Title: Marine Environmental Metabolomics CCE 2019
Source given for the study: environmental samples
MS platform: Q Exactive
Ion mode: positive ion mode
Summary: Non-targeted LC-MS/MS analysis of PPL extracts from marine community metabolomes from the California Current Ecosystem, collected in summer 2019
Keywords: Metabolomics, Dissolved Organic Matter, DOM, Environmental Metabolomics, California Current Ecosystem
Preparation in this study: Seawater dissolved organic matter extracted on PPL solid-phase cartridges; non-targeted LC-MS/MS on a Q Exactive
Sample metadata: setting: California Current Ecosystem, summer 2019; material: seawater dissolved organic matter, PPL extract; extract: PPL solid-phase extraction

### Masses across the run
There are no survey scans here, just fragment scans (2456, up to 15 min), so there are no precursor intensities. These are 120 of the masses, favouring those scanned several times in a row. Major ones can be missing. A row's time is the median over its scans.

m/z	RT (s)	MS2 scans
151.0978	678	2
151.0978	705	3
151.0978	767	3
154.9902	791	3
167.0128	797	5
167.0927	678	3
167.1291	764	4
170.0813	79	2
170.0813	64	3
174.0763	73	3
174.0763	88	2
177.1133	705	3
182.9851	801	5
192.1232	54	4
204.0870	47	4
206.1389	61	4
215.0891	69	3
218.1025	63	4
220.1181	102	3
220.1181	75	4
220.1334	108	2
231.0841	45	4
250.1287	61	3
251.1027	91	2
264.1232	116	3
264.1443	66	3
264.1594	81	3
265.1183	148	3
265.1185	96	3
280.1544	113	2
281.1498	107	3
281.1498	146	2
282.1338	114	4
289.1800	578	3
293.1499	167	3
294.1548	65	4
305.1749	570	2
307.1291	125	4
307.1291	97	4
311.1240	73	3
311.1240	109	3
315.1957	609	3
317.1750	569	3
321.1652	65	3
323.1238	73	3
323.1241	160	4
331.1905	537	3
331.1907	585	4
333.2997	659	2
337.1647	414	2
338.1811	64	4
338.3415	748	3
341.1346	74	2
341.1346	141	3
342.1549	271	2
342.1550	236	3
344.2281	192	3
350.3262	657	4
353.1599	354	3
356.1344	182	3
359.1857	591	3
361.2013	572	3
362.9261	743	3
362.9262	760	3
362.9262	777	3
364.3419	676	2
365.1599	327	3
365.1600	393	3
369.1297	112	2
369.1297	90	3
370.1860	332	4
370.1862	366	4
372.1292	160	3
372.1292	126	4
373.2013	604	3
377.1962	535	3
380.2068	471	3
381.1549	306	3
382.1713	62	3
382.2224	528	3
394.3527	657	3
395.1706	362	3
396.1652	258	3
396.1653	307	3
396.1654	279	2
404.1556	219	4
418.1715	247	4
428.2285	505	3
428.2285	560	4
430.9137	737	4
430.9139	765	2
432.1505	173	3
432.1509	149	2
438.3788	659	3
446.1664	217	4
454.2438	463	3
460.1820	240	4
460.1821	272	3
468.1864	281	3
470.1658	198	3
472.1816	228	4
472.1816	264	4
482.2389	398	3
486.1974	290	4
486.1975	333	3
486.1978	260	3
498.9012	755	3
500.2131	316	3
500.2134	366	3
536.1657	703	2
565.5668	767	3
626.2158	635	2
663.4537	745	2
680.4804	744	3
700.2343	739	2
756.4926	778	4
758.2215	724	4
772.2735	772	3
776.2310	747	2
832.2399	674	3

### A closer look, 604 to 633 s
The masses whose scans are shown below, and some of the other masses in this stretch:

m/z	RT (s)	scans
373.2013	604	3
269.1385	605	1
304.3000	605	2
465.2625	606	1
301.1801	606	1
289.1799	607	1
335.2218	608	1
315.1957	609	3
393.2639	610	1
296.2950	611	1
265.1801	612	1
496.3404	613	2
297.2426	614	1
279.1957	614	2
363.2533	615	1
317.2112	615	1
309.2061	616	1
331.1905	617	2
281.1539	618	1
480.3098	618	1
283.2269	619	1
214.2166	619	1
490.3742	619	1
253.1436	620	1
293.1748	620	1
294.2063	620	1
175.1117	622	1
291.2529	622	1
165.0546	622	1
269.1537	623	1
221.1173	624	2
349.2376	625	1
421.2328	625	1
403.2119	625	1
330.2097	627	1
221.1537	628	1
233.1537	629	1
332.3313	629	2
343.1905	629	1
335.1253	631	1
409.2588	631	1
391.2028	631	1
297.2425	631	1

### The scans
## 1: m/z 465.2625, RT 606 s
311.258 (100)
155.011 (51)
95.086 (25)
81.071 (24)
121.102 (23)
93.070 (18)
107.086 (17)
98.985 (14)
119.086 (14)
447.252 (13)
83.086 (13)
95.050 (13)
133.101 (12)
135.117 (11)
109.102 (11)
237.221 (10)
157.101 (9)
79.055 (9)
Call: Ion formula probably C22H42O8P+. This scan alone may not settle the call.
Annotated peaks:
  447.252: C22H40O7P+ (loss of H2O)
  311.258: C19H35O3+
  157.101: C12H13+
  155.011: C3H8O5P+
  135.117: C10H15+
  133.101: C10H13+
  121.102: C9H13+
  119.086: C9H11+
  109.102: C8H13+
  107.086: C8H11+
  98.985: H4O4P+
  95.086: C7H11+
  95.050: C6H7O+
  93.070: C7H9+
  83.086: C6H11+
  81.071: C6H9+
  79.055: C6H7+

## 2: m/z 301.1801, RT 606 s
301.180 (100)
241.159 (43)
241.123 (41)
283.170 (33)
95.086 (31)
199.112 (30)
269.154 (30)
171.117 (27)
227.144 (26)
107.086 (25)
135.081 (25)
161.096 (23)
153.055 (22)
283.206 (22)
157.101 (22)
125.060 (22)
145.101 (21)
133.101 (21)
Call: The ion is C19H25O3+. This scan alone may not settle the call.
Annotated peaks:
  301.180: C19H25O3+ precursor
  283.170: C19H23O2+ (loss of H2O)
  269.154: C18H21O2+ (loss of CH4O)
  241.159: C17H21O+ (loss of C2H4O2)
  241.123: C16H17O2+ (loss of C3H8O)
  227.144: C16H19O+ (loss of C3H6O2)
  199.112: C14H15O+
  171.117: C13H15+
  161.096: C11H13O+
  157.101: C12H13+
  153.055: C8H9O3+
  145.101: C11H13+
  135.081: C9H11O+
  133.101: C10H13+
  125.060: C7H9O2+
  107.086: C8H11+
  95.086: C7H11+

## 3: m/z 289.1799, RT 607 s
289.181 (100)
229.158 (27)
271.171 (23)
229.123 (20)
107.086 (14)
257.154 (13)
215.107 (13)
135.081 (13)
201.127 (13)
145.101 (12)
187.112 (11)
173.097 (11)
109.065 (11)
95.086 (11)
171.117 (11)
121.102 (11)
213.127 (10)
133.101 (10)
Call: The ion is C18H25O3+.
Annotated peaks:
  289.181: C18H25O3+ precursor
  271.171: C18H23O2+ (loss of H2O)
  257.154: C17H21O2+ (loss of CH4O)
  229.123: C15H17O2+ (loss of C3H8O)
  215.107: C14H15O2+ (loss of C4H10O)
  213.127: C15H17O+ (loss of C3H8O2)
  201.127: C14H17O+ (loss of C4H8O2)
  187.112: C13H15O+
  171.117: C13H15+
  145.101: C11H13+
  135.081: C9H11O+
  133.101: C10H13+
  121.102: C9H13+
  109.065: C7H9O+
  107.086: C8H11+
  95.086: C7H11+

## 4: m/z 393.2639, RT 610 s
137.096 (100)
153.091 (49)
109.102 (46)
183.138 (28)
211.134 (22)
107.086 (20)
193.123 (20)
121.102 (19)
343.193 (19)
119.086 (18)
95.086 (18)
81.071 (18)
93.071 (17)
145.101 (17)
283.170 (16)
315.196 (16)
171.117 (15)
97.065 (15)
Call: C23H37O5+; most likely C23H36O5 as [M+H]+. No structure assigned. This scan alone may not settle the call.
Structure candidates for C23H36O5 [M+H]+, most likely first:
  6% CC1=C2C(O)C(=O)C3(C)C(C)CC4OCC4(C)C3C(C)C(O)(CC1O)C2(C)C
  4% CC1=C2C(C)C(=O)C3(C)C(O)CC4OCC4(C)C3C(C)C(O)(CC1O)C2(C)C
  90% none of these
Annotated peaks:
  315.196: C20H27O3+
  211.134: C12H19O3+
  193.123: C12H17O2+
  183.138: C11H19O2+
  171.117: C13H15+
  153.091: C9H13O2+
  145.101: C11H13+
  137.096: C9H13O+
  121.102: C9H13+
  119.086: C9H11+
  109.102: C8H13+
  107.086: C8H11+
  97.065: C6H9O+
  95.086: C7H11+
  93.071: C7H9+
  81.071: C6H9+

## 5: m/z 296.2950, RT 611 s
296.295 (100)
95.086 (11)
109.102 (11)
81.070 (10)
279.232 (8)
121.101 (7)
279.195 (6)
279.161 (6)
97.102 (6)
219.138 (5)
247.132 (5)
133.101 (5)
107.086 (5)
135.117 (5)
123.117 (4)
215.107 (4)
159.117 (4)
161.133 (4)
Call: Ion formula probably C19H38NO+.
Annotated peaks:
  296.295: C19H38NO+ precursor
  161.133: C12H17+
  135.117: C10H15+
  133.101: C10H13+
  123.117: C9H15+
  121.101: C9H13+
  109.102: C8H13+
  107.086: C8H11+
  97.102: C7H13+
  95.086: C7H11+
  81.070: C6H9+

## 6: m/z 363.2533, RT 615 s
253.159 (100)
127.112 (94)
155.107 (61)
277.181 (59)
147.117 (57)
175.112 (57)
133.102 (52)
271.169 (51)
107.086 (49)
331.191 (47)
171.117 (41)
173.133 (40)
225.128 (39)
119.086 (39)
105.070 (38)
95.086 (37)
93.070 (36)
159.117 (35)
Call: C22H35O4+; most likely C22H34O4 as [M+H]+. No structure assigned.
Annotated peaks:
  277.181: C17H25O3+ (loss of C5H10O)
  175.112: C12H15O+
  173.133: C13H17+
  171.117: C13H15+
  159.117: C12H15+
  155.107: C9H15O2+
  147.117: C11H15+
  133.102: C10H13+
  127.112: C8H15O+
  119.086: C9H11+
  107.086: C8H11+
  105.070: C8H9+
  95.086: C7H11+
  93.070: C7H9+

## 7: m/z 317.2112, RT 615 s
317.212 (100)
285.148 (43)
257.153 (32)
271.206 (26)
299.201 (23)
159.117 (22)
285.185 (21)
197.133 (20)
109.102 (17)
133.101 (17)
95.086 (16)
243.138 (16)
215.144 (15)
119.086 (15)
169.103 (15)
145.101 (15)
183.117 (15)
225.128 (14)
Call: The ion is C20H29O3+.
Annotated peaks:
  317.212: C20H29O3+ precursor
  299.201: C20H27O2+ (loss of H2O)
  285.185: C19H25O2+ (loss of CH4O)
  271.206: C19H27O+ (loss of CH2O2)
  243.138: C16H19O2+ (loss of C4H10O)
  215.144: C15H19O+
  197.133: C15H17+
  183.117: C14H15+
  159.117: C12H15+
  145.101: C11H13+
  133.101: C10H13+
  119.086: C9H11+
  109.102: C8H13+
  95.086: C7H11+

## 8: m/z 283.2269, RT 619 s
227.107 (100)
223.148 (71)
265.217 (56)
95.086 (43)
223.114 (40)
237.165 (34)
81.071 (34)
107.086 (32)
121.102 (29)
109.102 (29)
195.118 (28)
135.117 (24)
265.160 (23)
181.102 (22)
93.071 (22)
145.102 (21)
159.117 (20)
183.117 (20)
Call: The ion is C17H31O3+.
Annotated peaks:
  265.217: C17H29O2+ (loss of H2O)
  145.102: C11H13+
  135.117: C10H15+
  121.102: C9H13+
  109.102: C8H13+
  107.086: C8H11+
  95.086: C7H11+
  93.071: C7H9+
  81.071: C6H9+

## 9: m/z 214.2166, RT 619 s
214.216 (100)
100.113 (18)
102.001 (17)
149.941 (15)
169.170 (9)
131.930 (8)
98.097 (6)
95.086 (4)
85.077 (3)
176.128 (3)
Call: Ion formula probably C13H28NO+.

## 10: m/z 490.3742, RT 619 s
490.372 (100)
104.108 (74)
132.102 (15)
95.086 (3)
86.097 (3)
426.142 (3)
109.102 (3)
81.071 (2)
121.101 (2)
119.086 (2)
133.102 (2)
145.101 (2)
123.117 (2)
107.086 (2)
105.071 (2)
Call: Tentative formulas, best first: C26H52NO7+, score 0.80. By mass alone: 132.102 C6H14NO2+, 104.108 C5H14NO+. Commonly read as 104.108 (choline), though other structures fit.

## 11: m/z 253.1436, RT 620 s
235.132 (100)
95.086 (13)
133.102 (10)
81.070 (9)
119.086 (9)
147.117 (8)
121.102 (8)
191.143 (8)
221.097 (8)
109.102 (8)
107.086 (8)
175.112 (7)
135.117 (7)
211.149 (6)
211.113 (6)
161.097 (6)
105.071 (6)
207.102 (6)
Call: C14H21O4+; most likely C14H20O4 as [M+H]+. No structure assigned.

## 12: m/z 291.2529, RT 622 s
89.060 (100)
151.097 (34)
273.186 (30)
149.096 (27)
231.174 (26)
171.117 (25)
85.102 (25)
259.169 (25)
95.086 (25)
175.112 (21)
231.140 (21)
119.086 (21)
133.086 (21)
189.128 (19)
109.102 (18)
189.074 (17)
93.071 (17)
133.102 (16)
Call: Tentatively 2-[2-(2-decoxyethoxy)ethoxy]ethanol, CCCCCCCCCCOCCOCCOCCO or a related isomer (C16H34O4, [M+H]+).

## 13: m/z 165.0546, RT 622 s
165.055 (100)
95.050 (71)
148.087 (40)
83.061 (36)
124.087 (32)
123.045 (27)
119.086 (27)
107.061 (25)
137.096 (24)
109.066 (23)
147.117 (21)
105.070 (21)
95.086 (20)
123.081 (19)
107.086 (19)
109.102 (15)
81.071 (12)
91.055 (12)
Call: The ion is C9H9O3+.

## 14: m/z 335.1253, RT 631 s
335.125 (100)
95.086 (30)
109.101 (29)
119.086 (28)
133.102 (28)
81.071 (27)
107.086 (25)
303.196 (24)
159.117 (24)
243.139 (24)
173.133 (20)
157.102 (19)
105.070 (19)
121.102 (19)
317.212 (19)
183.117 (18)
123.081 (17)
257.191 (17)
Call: Likely Benzyl butyl phthalate, CCCCOC(=O)c1ccccc1C(=O)OCc1ccccc1 or a close isomer (C19H20O4, [M+Na]+). Another ion of the same compound would help confirm this.
Annotated peaks:
  335.125: C19H20NaO4+ precursor
  243.139: C16H19O2+ (loss of C3HNaO2)
  183.117: C14H15+
  173.133: C13H17+
  159.117: C12H15+
  157.102: C12H13+
  133.102: C10H13+
  123.081: C8H11O+
  121.102: C9H13+
  119.086: C9H11+
  109.101: C8H13+
  107.086: C8H11+
  105.070: C8H9+
  95.086: C7H11+
  81.071: C6H9+

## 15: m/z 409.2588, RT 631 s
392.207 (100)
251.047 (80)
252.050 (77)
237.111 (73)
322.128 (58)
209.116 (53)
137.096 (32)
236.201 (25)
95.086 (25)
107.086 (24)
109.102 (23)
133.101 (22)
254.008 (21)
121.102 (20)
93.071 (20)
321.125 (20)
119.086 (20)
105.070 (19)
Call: C23H37O6+; most likely C23H36O6 as [M+H]+. No structure assigned.

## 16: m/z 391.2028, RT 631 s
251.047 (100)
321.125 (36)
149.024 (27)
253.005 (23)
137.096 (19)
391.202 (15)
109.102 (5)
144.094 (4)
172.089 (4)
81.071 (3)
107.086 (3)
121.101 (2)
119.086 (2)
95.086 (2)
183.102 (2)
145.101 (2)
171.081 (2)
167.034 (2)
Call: C22H32O4P+; most likely C22H31O4P as [M+H]+. No structure assigned.
Structure candidates for C22H31O4P [M+H]+, most likely first:
  11% bis[4-(2-methylbutan-2-yl)phenyl] hydrogen phosphate, CCC(C)(C)c1ccc(OP(=O)(O)Oc2ccc(C(C)(C)CC)cc2)cc1
  89% none of these
Annotated peaks:
  391.202: C22H32O4P+ precursor
  321.125: C17H22O4P+ (loss of C5H10)
  251.047: C12H12O4P+
  137.096: C9H13O+
  109.102: C8H13+

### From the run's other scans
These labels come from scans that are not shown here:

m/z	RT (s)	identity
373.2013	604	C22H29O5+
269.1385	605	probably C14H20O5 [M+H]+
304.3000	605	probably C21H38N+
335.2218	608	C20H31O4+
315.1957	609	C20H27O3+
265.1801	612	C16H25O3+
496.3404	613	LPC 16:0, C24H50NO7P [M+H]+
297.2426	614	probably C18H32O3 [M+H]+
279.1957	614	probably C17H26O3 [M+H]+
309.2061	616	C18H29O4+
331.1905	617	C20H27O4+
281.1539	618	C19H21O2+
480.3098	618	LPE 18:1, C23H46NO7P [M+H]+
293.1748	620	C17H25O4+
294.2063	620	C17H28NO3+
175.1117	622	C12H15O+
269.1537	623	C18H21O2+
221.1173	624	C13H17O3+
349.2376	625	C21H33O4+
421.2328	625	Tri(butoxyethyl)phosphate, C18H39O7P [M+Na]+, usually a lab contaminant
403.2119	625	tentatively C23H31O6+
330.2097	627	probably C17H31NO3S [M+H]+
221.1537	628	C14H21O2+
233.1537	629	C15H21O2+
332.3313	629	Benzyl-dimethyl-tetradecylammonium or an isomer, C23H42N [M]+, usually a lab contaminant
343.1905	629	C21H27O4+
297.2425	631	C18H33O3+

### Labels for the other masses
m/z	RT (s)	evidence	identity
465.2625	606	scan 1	tentatively C22H42O8P+
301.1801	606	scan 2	probably C19H25O3+
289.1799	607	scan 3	C18H25O3+
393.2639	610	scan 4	probably C23H36O5 [M+H]+
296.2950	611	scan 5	tentatively C19H38NO+
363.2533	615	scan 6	probably C22H34O4 [M+H]+
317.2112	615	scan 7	C20H29O3+
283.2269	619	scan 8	C17H31O3+
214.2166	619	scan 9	tentatively C13H28NO+
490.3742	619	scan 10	no label
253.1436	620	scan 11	probably C14H20O4 [M+H]+
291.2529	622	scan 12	tentatively 2-[2-(2-decoxyethoxy)ethoxy]ethanol or an isomer, C16H34O4 [M+H]+, usually a lab contaminant
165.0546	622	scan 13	probably C9H9O3+
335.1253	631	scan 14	likely Benzyl butyl phthalate or an isomer, C19H20O4 [M+Na]+, usually a lab contaminant
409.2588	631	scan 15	probably C23H36O6 [M+H]+
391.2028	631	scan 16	probably C22H31O4P [M+H]+